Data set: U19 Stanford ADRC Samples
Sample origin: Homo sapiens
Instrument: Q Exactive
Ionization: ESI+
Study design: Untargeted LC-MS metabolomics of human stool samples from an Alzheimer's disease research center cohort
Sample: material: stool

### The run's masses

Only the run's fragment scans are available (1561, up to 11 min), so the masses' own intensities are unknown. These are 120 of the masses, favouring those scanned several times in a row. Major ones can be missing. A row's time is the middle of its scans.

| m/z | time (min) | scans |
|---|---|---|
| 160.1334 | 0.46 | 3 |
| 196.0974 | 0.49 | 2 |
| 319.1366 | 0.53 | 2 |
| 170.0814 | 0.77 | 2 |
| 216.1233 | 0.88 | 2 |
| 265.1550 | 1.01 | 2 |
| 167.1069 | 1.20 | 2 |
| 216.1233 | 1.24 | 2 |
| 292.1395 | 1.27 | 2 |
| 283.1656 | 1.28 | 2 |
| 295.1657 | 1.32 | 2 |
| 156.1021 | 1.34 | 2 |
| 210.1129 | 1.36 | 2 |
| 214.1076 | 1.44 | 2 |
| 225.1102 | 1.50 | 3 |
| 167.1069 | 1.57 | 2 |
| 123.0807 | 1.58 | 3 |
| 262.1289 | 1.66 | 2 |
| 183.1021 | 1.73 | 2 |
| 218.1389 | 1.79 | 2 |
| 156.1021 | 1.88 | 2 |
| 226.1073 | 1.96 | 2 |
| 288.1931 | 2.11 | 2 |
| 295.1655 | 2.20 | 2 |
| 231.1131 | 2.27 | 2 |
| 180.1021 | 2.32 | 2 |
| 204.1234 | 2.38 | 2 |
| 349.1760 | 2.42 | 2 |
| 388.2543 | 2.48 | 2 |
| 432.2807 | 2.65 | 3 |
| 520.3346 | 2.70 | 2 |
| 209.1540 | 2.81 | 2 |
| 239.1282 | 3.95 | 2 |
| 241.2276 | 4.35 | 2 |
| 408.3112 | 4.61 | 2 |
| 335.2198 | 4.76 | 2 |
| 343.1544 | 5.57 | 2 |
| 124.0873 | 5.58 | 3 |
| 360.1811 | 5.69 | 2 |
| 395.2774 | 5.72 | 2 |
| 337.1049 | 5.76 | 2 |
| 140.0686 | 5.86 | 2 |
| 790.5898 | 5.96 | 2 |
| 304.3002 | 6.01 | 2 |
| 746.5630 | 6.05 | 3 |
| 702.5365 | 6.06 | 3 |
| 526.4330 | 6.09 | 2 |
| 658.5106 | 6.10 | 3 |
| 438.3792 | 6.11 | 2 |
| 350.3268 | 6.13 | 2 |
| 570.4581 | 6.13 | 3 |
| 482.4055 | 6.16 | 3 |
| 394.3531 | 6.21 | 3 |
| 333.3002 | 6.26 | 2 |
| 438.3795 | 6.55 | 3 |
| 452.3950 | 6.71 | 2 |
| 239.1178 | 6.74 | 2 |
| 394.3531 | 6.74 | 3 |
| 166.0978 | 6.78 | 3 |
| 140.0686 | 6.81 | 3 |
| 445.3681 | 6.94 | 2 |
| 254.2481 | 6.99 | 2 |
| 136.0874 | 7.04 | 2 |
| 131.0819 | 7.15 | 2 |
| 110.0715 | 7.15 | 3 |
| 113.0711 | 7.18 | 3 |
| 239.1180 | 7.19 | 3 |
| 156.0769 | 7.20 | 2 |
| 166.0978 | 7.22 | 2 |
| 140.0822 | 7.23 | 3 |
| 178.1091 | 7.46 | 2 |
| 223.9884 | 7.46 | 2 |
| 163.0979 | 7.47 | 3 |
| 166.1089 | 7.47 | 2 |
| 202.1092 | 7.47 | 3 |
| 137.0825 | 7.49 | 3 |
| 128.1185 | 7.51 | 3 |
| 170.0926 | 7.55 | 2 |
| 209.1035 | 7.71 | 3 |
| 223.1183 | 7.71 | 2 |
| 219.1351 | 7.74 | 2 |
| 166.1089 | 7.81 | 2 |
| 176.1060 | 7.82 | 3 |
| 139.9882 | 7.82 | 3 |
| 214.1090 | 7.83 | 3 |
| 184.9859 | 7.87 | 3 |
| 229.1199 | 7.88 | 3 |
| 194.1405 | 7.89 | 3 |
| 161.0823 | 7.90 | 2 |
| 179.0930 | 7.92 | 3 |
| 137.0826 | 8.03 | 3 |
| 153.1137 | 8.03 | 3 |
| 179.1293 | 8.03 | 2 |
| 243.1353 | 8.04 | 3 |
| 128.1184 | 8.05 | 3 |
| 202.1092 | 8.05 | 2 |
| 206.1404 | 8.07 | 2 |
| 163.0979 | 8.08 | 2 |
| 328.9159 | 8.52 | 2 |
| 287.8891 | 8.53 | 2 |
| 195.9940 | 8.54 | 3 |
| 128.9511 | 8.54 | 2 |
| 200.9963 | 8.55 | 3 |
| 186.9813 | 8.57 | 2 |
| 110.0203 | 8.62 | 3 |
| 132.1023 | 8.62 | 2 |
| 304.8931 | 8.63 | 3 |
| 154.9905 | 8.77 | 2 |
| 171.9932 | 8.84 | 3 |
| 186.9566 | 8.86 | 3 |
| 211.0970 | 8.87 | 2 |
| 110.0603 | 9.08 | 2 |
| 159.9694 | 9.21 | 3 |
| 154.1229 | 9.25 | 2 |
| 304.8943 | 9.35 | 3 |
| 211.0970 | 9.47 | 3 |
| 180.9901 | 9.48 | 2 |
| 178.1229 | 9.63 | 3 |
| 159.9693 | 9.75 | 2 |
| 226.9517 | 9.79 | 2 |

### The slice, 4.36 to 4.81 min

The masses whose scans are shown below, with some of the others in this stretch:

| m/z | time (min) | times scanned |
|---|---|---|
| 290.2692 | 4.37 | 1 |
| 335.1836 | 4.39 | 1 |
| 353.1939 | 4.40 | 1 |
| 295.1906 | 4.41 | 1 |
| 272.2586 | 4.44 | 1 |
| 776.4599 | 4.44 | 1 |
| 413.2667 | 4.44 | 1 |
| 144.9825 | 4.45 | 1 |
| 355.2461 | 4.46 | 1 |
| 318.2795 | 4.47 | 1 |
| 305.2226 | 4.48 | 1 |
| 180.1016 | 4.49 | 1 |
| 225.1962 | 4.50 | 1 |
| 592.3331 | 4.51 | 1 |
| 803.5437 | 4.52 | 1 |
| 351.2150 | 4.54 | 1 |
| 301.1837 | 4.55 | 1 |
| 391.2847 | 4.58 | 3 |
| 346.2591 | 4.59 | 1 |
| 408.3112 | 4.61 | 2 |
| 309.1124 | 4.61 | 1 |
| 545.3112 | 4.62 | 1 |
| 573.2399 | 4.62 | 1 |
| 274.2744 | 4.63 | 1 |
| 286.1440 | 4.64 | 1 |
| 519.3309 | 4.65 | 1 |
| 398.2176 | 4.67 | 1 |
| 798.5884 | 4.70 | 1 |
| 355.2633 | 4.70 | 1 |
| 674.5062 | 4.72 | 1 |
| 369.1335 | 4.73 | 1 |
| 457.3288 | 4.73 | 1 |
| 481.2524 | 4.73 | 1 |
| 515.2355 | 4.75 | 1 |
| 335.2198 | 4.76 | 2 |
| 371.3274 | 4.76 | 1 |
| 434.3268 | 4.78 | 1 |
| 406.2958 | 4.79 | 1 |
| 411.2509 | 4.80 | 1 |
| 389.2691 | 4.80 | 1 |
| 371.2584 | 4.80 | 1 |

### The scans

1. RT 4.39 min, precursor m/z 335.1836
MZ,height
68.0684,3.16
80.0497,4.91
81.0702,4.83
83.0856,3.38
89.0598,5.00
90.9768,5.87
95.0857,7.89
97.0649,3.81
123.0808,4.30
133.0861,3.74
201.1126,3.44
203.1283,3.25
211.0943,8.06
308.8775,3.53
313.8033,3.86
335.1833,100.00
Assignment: Tentatively Arteether, CCOC1OC2OC3(C)CCC4C(C)CCC(C1C)C24OO3 (C17H28O5, [M+Na]+). A better scan would help confirm this.
Assigned peaks: 335.1833 C17H28NaO5+ (precursor); 211.0943 C9H16NaO4+; 203.1283 C10H19O4+; 201.1126 C10H17O4+; 123.0808 C8H11O+; 97.0649 C6H9O+; 95.0857 C7H11+; 83.0856 C6H11+; 81.0702 C6H9+
Chance of each structure for C17H28O5 [M+Na]+: 54% Arteether, CCOC1OC2OC3(C)CCC4C(C)CCC(C1C)C24OO3; 46% none of these

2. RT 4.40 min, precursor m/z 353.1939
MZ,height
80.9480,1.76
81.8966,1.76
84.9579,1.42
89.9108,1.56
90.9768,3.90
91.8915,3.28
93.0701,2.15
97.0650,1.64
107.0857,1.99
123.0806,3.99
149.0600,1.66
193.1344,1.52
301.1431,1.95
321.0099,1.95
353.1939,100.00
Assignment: Tentative composition C17H30NaO6+.

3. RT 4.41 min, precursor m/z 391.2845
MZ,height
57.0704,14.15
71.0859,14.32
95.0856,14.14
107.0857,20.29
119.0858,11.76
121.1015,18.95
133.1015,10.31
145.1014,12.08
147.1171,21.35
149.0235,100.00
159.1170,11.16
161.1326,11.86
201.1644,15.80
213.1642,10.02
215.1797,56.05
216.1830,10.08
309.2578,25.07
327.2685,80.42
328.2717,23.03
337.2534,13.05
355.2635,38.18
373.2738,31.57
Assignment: [M+H]+ of C24H38O4; probably 12-Ketolithocholic acid, CC(CCC(=O)O)C1CCC2C3CCC4CC(O)CCC4(C)C3CC(=O)C12C or a near isomer. Likely class: Steroids and steroid derivatives.
Assigned peaks: 373.2738 C24H37O3+; 355.2635 C24H35O2+; 337.2534 C24H33O+; 327.2685 C23H35O+; 309.2578 C23H33+; 215.1797 C16H23+; 213.1642 C16H21+; 201.1644 C15H21+; 161.1326 C12H17+; 159.1170 C12H15+; 149.0235 C8H5O3+; 147.1171 C11H15+; 145.1014 C11H13+; 133.1015 C10H13+; 121.1015 C9H13+; 119.0858 C9H11+; 107.0857 C8H11+; 95.0856 C7H11+; 71.0859 C5H11+; 57.0704 C4H9+
Chance of each structure for C24H38O4 [M+H]+: 21% 12-Ketolithocholic acid, CC(CCC(=O)O)C1CCC2C3CCC4CC(O)CCC4(C)C3CC(=O)C12C; 10% 3beta-Hydroxy-11-oxo-5beta-cholan-24-oic Acid, CC(CCC(=O)O)C1CCC2C3CCC4CC(O)CCC4(C)C3C(=O)CC12C; 9% 7beta-Hydroxy-12-oxo-5beta-cholan-24-oic Acid, CC(CCC(=O)O)C1CCC2C3C(O)CC4CCCCC4(C)C3CC(=O)C12C; 4% CC(CCC(=O)O)C1CCC2C3CCC4CCCCC4(C)C3C(O)C(=O)C12C (in silico); 56% none of these

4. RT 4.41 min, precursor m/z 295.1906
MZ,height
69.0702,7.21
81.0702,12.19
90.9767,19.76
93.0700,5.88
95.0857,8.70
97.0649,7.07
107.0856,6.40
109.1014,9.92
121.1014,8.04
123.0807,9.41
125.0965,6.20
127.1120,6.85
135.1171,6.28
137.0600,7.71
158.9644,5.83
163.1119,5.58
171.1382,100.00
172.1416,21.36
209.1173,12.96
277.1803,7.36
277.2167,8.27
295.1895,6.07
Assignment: Ion C17H27O4+, likely [M+H]+ of C17H26O4; structure open.
Assigned peaks: 295.1895 C17H27O4+ (precursor); 277.1803 C17H25O3+; 209.1173 C12H17O3+; 171.1382 C10H19O2+; 163.1119 C11H15O+; 137.0600 C8H9O2+; 135.1171 C10H15+; 127.1120 C8H15O+; 125.0965 C8H13O+; 123.0807 C8H11O+; 121.1014 C9H13+; 109.1014 C8H13+; 107.0856 C8H11+; 97.0649 C6H9O+; 95.0857 C7H11+; 93.0700 C7H9+; 81.0702 C6H9+; 69.0702 C5H9+

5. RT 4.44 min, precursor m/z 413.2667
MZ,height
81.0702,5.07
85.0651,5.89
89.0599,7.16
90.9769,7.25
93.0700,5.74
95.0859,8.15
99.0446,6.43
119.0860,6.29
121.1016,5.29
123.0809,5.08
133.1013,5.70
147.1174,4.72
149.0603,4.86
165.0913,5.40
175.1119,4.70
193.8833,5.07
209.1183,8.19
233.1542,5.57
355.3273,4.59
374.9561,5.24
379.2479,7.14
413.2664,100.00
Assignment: Tentative composition C24H38NaO4+.
Assigned peaks: 413.2664 C24H38NaO4+ (precursor); 233.1542 C15H21O2+; 209.1183 C12H17O3+; 175.1119 C12H15O+; 165.0913 C10H13O2+; 149.0603 C9H9O2+; 147.1174 C11H15+; 133.1013 C10H13+; 123.0809 C8H11O+; 121.1016 C9H13+; 119.0860 C9H11+; 99.0446 C5H7O2+; 95.0859 C7H11+; 93.0700 C7H9+; 85.0651 C5H9O+; 81.0702 C6H9+

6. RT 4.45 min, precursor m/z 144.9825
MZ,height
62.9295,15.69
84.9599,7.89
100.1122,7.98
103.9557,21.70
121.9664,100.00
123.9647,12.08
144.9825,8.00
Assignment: Reads as inorganic or metal-containing ion.

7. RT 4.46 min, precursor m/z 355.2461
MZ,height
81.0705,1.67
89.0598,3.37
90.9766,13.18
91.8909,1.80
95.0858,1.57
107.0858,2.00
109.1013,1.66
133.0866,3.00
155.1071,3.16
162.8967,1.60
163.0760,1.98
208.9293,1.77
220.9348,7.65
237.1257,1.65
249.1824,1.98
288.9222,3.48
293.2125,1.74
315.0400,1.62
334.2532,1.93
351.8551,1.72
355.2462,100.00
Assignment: Tentative composition C18H36NaO5+. This ion alone may not settle the call.

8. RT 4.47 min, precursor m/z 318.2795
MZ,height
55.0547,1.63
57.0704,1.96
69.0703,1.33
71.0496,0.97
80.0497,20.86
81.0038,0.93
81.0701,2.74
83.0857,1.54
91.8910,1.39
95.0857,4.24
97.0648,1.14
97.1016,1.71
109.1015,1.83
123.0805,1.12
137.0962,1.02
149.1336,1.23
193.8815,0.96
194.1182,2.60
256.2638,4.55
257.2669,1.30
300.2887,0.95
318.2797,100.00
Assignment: The ion is C21H36NO+.
Assigned peaks: 318.2797 C21H36NO+ (precursor); 149.1336 C11H17+; 137.0962 C9H13O+; 123.0805 C8H11O+; 109.1015 C8H13+; 97.1016 C7H13+; 97.0648 C6H9O+; 95.0857 C7H11+; 83.0857 C6H11+; 81.0701 C6H9+; 80.0497 C5H6N+; 71.0496 C4H7O+; 69.0703 C5H9+; 57.0704 C4H9+; 55.0547 C4H7+

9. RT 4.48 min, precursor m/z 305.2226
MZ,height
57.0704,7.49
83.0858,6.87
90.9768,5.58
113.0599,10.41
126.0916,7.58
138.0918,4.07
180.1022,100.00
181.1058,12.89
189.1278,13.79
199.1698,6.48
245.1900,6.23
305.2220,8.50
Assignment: Low-mass fragments fit 126.0916 C7H12NO+, 113.0599 C6H9O2+, 83.0858 C6H11+, 57.0704 C4H9+. Candidate ion formulas, none certain: C18H29N2O2+, score 0.43.

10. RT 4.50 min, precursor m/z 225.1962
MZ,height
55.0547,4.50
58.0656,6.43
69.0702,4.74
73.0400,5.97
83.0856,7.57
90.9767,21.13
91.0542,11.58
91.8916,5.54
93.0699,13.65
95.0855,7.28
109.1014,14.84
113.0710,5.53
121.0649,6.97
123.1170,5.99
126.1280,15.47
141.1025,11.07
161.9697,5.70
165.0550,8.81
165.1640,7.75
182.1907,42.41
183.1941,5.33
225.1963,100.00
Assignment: Tentative composition C13H25N2O+. This spectrum alone may not be enough to confirm it.
Assigned peaks: 225.1963 C13H25N2O+ (precursor); 182.1907 C12H24N+; 165.1640 C12H21+; 141.1025 C7H13N2O+; 126.1280 C8H16N+; 123.1170 C9H15+; 121.0649 C8H9O+; 113.0710 C5H9N2O+; 109.1014 C8H13+; 95.0855 C7H11+; 93.0699 C7H9+; 91.0542 C7H7+; 83.0856 C6H11+; 73.0400 C2H5N2O+; 69.0702 C5H9+; 58.0656 C3H8N+; 55.0547 C4H7+

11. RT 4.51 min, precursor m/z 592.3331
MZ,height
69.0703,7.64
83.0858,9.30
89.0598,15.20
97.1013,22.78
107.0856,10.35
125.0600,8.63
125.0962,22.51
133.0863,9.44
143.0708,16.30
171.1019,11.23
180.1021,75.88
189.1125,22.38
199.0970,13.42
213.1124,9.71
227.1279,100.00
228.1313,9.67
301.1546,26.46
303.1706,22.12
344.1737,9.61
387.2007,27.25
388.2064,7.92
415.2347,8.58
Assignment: The ion is C28H50NO12+.
Assigned peaks: 415.2347 C21H35O8+; 387.2007 C19H31O8+; 227.1279 C12H19O4+; 213.1124 C11H17O4+; 199.0970 C10H15O4+; 189.1125 C9H17O4+; 180.1021 C10H14NO2+; 171.1019 C9H15O3+; 143.0708 C7H11O3+; 133.0863 C6H13O3+; 125.0962 C8H13O+; 125.0600 C7H9O2+; 107.0856 C8H11+; 97.1013 C7H13+; 89.0598 C4H9O2+; 83.0858 C6H11+; 69.0703 C5H9+

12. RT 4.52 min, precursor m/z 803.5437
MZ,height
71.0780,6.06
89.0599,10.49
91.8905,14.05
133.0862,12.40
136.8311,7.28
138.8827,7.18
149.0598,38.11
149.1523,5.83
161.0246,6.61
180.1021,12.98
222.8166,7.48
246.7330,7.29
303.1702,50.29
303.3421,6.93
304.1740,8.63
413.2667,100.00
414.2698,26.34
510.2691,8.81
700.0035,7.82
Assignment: Tentative composition C48H76NaO8+.
Assigned peaks: 413.2667 C24H38NaO4+; 161.0246 C9H5O3+; 149.0598 C9H9O2+

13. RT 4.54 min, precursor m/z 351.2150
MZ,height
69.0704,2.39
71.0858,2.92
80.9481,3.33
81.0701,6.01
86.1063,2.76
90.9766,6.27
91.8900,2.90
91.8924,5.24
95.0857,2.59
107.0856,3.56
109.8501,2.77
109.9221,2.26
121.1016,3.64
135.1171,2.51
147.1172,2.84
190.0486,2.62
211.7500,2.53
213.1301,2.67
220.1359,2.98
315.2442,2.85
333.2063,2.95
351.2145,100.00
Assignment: The ion is C18H32NaO5+. This ion alone may not settle the call.

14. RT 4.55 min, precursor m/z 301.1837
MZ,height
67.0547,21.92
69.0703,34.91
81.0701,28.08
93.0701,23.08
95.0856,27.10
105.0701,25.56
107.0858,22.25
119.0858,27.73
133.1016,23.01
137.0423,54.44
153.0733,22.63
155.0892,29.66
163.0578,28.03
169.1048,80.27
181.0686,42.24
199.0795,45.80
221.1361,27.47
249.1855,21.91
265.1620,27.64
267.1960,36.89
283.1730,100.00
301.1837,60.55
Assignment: The ion is best explained as C16H29O3S+.
Assigned peaks: 301.1837 C16H29O3S+ (precursor); 283.1730 C16H27O2S+; 267.1960 C16H27O3+; 265.1620 C16H25OS+; 249.1855 C16H25O2+; 199.0795 C10H15O2S+; 169.1048 C10H17S+; 163.0578 C10H11S+; 155.0892 C9H15S+; 153.0733 C9H13S+; 137.0423 C8H9S+; 133.1016 C10H13+; 119.0858 C9H11+; 107.0858 C8H11+; 105.0701 C8H9+; 95.0856 C7H11+; 93.0701 C7H9+; 81.0701 C6H9+; 69.0703 C5H9+; 67.0547 C5H7+

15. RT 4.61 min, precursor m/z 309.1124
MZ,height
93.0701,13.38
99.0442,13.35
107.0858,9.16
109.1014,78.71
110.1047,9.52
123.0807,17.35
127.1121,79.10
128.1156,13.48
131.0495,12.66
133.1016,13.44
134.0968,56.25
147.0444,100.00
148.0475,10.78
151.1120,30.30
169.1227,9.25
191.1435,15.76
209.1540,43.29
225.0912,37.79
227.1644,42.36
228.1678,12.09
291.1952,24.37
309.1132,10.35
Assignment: [M+H]+ of C19H16O4; a weak lead is Bisdemethoxycurcumin, O=C(C=Cc1ccc(O)cc1)CC(=O)C=Cc1ccc(O)cc1 or something close to it.

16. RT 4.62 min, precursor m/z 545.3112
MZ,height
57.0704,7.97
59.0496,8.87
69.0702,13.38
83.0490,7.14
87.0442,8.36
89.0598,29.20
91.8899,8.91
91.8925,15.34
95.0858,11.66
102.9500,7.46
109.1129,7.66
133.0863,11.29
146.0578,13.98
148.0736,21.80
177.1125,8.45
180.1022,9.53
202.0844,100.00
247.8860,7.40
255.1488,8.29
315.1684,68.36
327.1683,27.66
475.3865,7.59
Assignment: Low-mass fragments fit 133.0863 C6H13O3+, 95.0858 C7H11+, 89.0598 C4H9O2+, 87.0442 C4H7O2+, 83.0490 C5H7O+, 69.0702 C5H9+, 59.0496 C3H7O+, 57.0704 C4H9+. Often a marker: 89.0598 (polyethylene glycol unit); isomers are possible.

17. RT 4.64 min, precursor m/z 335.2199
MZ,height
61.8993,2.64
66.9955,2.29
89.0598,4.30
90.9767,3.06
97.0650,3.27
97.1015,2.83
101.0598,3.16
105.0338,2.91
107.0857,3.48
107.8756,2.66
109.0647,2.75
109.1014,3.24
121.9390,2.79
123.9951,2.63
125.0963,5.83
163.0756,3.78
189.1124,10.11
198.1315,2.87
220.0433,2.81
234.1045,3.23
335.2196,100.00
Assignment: Tentative composition C18H32NaO4+. A better scan would help confirm this.
Assigned peaks: 335.2196 C18H32NaO4+ (precursor); 189.1124 C9H17O4+; 163.0756 C10H11O2+; 125.0963 C8H13O+; 109.1014 C8H13+; 109.0647 C7H9O+; 107.0857 C8H11+; 105.0338 C7H5O+; 101.0598 C5H9O2+; 97.1015 C7H13+; 97.0650 C6H9O+

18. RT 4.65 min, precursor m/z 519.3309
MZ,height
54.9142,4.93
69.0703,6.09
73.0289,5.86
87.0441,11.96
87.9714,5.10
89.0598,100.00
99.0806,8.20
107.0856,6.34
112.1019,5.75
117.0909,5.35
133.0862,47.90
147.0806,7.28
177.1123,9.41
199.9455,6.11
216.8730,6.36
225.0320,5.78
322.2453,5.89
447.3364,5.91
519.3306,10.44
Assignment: Low-mass fragments fit 133.0862 C6H13O3+, 117.0909 C6H13O2+, 107.0856 C8H11+, 99.0806 C6H11O+, 89.0598 C4H9O2+, 87.0441 C4H7O2+, 73.0289 C3H5O2+, 69.0703 C5H9+. Often a marker: 133.0862 (polyethylene glycol unit), 89.0598 (polyethylene glycol unit); isomers are possible.

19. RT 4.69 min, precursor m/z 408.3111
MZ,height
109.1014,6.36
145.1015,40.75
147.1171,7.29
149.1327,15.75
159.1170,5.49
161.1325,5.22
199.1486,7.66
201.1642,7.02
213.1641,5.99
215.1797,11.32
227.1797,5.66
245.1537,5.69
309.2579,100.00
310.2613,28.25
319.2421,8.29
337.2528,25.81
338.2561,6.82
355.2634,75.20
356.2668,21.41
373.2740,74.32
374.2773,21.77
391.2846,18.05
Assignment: Formula C24H38O4, ion [M+NH4]+. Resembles 12-Ketolithocholic acid (CC(CCC(=O)O)C1CCC2C3CCC4CC(O)CCC4(C)C3CC(=O)C12C) but not peak for peak; possibly an isomer. Class: Lipids and lipid-like molecules / Steroids and steroid derivatives.
Assigned peaks: 391.2846 C24H39O4+; 373.2740 C24H37O3+; 355.2634 C24H35O2+; 337.2528 C24H33O+; 309.2579 C23H33+; 215.1797 C16H23+; 213.1641 C16H21+; 201.1642 C15H21+; 199.1486 C15H19+; 161.1325 C12H17+; 159.1170 C12H15+; 149.1327 C11H17+; 147.1171 C11H15+; 145.1015 C11H13+; 109.1014 C8H13+

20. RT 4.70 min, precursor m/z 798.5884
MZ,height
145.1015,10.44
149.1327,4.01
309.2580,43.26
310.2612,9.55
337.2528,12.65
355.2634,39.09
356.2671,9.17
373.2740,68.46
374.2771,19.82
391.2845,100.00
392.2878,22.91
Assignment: Tentatively 12-Ketolithocholic acid, CC(CCC(=O)O)C1CCC2C3CCC4CC(O)CCC4(C)C3CC(=O)C12C (C24H38O4, [2M+NH4]+). Likely class: Steroids and steroid derivatives. This ion alone may not settle the call.
Assigned peaks: 391.2845 C24H39O4+; 373.2740 C24H37O3+; 355.2634 C24H35O2+; 337.2528 C24H33O+; 309.2580 C23H33+; 149.1327 C11H17+; 145.1015 C11H13+

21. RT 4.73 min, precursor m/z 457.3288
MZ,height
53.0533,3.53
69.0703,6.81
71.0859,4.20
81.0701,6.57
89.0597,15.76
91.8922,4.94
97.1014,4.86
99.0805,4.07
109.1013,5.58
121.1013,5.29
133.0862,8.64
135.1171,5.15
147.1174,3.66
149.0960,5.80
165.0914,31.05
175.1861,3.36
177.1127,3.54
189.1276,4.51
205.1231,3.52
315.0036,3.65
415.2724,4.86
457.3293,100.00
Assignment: Tentative composition C27H46NaO4+. A better scan would help confirm this.
Assigned peaks: 457.3293 C27H46NaO4+ (precursor); 205.1231 C13H17O2+; 189.1276 C13H17O+; 165.0914 C10H13O2+; 149.0960 C10H13O+; 147.1174 C11H15+; 135.1171 C10H15+; 121.1013 C9H13+; 109.1013 C8H13+; 99.0805 C6H11O+; 97.1014 C7H13+; 81.0701 C6H9+; 71.0859 C5H11+; 69.0703 C5H9+
Chance of each structure for C27H46O4 [M+Na]+: 9% Cc1c(C)c2c(c(C)c1O)CCC(C)(CCCC(C)CCCC(C)(O)CCC(C)O)O2 (in silico); 4% Cc1cc(O)cc2c1OC(C)(CCCC(C)CCCC(C)CCCC(CO)CO)CC2; 87% none of these

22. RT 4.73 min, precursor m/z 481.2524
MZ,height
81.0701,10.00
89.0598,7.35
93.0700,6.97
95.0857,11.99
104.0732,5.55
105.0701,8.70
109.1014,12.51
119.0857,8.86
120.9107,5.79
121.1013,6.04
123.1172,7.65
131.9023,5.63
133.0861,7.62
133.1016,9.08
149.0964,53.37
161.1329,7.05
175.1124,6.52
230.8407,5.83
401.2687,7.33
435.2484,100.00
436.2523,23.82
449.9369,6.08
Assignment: Mass differences fit CH2O2 to 435.2484. Candidate ion formulas, none certain: C28H37N2O3S+, score 0.87. Top candidate: [M+H]+ of C28H36N2O3S. Assuming C28H37N2O3S+: fragment formulas: 435.2484 C27H35N2OS+, 175.1124 C12H15O+, 161.1329 C12H17+, 149.0964 C10H13O+, 133.1016 C10H13+, 123.1172 C9H15+, 121.1013 C9H13+, 119.0857 C9H11+, 109.1014 C8H13+, 105.0701 C8H9+, 95.0857 C7H11+, 93.0700 C7H9+, 81.0701 C6H9+.

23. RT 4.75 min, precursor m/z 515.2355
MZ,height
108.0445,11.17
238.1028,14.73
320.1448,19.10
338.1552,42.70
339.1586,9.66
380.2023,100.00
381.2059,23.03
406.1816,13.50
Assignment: Ion C31H32FN2O4+, likely [M+H]+ of C31H31FN2O4; structure open.
Assigned peaks: 238.1028 C16H13FN+; 108.0445 C6H6NO+
Chance of each structure for C31H31FN2O4 [M+H]+: 16% CC(C)c1c(C(=O)Nc2ccc(O)cc2)c(-c2ccccc2)c(-c2ccc(F)cc2)n1CCCCC(=O)O (in silico); 84% none of these

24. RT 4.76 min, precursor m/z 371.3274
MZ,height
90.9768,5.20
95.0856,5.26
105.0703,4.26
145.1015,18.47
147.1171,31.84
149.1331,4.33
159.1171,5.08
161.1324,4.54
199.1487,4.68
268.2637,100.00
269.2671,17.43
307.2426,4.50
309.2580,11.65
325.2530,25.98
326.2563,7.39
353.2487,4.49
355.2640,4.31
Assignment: Tentative composition C21H43N2O3+.
Assigned peaks: 268.2637 C17H34NO+; 199.1487 C15H19+; 161.1324 C12H17+; 159.1171 C12H15+; 149.1331 C11H17+; 147.1171 C11H15+; 145.1015 C11H13+; 105.0703 C8H9+; 95.0856 C7H11+

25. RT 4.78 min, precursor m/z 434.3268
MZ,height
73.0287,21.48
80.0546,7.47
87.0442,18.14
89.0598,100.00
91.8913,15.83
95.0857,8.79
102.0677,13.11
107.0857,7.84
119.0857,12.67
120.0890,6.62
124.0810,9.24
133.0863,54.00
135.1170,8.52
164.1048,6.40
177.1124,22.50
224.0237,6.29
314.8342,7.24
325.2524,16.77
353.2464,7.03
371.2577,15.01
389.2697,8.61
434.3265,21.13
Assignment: Tentative composition C26H44NO4+.
Assigned peaks: 434.3265 C26H44NO4+ (precursor); 389.2697 C24H37O4+; 371.2577 C24H35O3+; 325.2524 C23H33O+; 135.1170 C10H15+; 119.0857 C9H11+; 107.0857 C8H11+; 95.0857 C7H11+; 87.0442 C4H7O2+; 73.0287 C3H5O2+

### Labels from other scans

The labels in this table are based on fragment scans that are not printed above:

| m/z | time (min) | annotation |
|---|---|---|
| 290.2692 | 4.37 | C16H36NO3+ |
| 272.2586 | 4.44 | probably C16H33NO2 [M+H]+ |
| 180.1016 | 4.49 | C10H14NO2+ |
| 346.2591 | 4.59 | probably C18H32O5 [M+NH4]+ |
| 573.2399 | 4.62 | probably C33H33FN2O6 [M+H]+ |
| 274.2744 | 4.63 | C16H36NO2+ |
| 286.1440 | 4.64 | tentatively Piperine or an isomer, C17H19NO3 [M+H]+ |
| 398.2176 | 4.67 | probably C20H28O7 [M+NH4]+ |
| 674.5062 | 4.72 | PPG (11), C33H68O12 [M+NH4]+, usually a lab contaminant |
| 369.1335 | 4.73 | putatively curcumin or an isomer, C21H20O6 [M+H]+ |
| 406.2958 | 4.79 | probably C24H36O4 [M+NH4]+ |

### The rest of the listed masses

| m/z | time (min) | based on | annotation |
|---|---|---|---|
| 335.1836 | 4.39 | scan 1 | tentatively Arteether, C17H28O5 [M+Na]+ |
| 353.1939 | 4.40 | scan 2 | tentatively C17H30NaO6+ |
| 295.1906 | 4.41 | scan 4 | probably C17H26O4 [M+H]+ |
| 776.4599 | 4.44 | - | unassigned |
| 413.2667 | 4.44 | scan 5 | tentatively C24H38NaO4+ |
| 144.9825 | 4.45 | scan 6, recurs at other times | probably an inorganic or metal-containing ion (perhaps background, or a peak's tail) |
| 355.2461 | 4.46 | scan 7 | tentatively C18H36NaO5+ |
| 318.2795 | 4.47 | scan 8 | C21H36NO+ |
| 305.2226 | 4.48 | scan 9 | unassigned |
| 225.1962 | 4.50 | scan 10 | tentatively C13H25N2O+ |
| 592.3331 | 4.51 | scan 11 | C28H50NO12+ |
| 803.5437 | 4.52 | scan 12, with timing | probably [2M+Na]+ of the molecule that gives 408.3112 (tentatively 12-Ketolithocholic acid or an isomer) |
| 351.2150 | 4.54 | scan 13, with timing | probably [M+Na]+ of the molecule that gives 346.2591 (C18H32O5) |
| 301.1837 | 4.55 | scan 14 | C16H29O3S+ |
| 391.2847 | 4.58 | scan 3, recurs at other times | likely 12-Ketolithocholic acid or an isomer, C24H38O4 [M+H]+ (perhaps background, or a peak's tail) |
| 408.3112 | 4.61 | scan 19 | tentatively 12-Ketolithocholic acid or an isomer, C24H38O4 [M+NH4]+ |
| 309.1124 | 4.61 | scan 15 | tentatively Bisdemethoxycurcumin or an isomer, C19H16O4 [M+H]+ |
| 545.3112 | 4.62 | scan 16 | unassigned |
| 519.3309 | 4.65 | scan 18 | unassigned |
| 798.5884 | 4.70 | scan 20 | tentatively 12-Ketolithocholic acid, C24H38O4 [2M+NH4]+ |
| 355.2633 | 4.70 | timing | probably [M+H-2H2O]+ of the molecule that gives 798.5884 (tentatively 12-Ketolithocholic acid) |
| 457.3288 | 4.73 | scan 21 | tentatively C27H46NaO4+ |
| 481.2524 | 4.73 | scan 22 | unassigned |
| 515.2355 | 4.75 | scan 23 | probably C31H31FN2O4 [M+H]+ |
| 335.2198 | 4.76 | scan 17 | tentatively C18H32NaO4+ |
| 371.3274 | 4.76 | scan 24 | tentatively C21H43N2O3+ |
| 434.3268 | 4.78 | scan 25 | tentatively C26H44NO4+ |
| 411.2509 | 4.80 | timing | probably [M+Na]+ of the molecule that gives 406.2958 (C24H36O4) |
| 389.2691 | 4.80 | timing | probably [M+H]+ of the molecule that gives 406.2958 (C24H36O4) |
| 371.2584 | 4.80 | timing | probably [M+H-H2O]+ of the molecule that gives 406.2958 (C24H36O4) |

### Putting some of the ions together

- At 4.59 min, 2 masses probably come from one molecule, C18H32O5: 346.2591 [M+NH4]+ and 351.2150 [M+Na]+.
- At 4.61 min, 2 masses probably come from one molecule, tentatively 12-Ketolithocholic acid or an isomer (C24H38O4): 408.3112 [M+NH4]+ and 803.5437 [2M+Na]+.
- At 4.70 min, 2 masses probably come from one molecule, tentatively 12-Ketolithocholic acid (C24H38O4): 798.5884 [2M+NH4]+ and 355.2633 [M+H-2H2O]+.
- At 4.79 min, 4 masses probably come from one molecule, C24H36O4: 406.2958 [M+NH4]+, 389.2691 [M+H]+, 411.2509 [M+Na]+ and 371.2584 [M+H-H2O]+.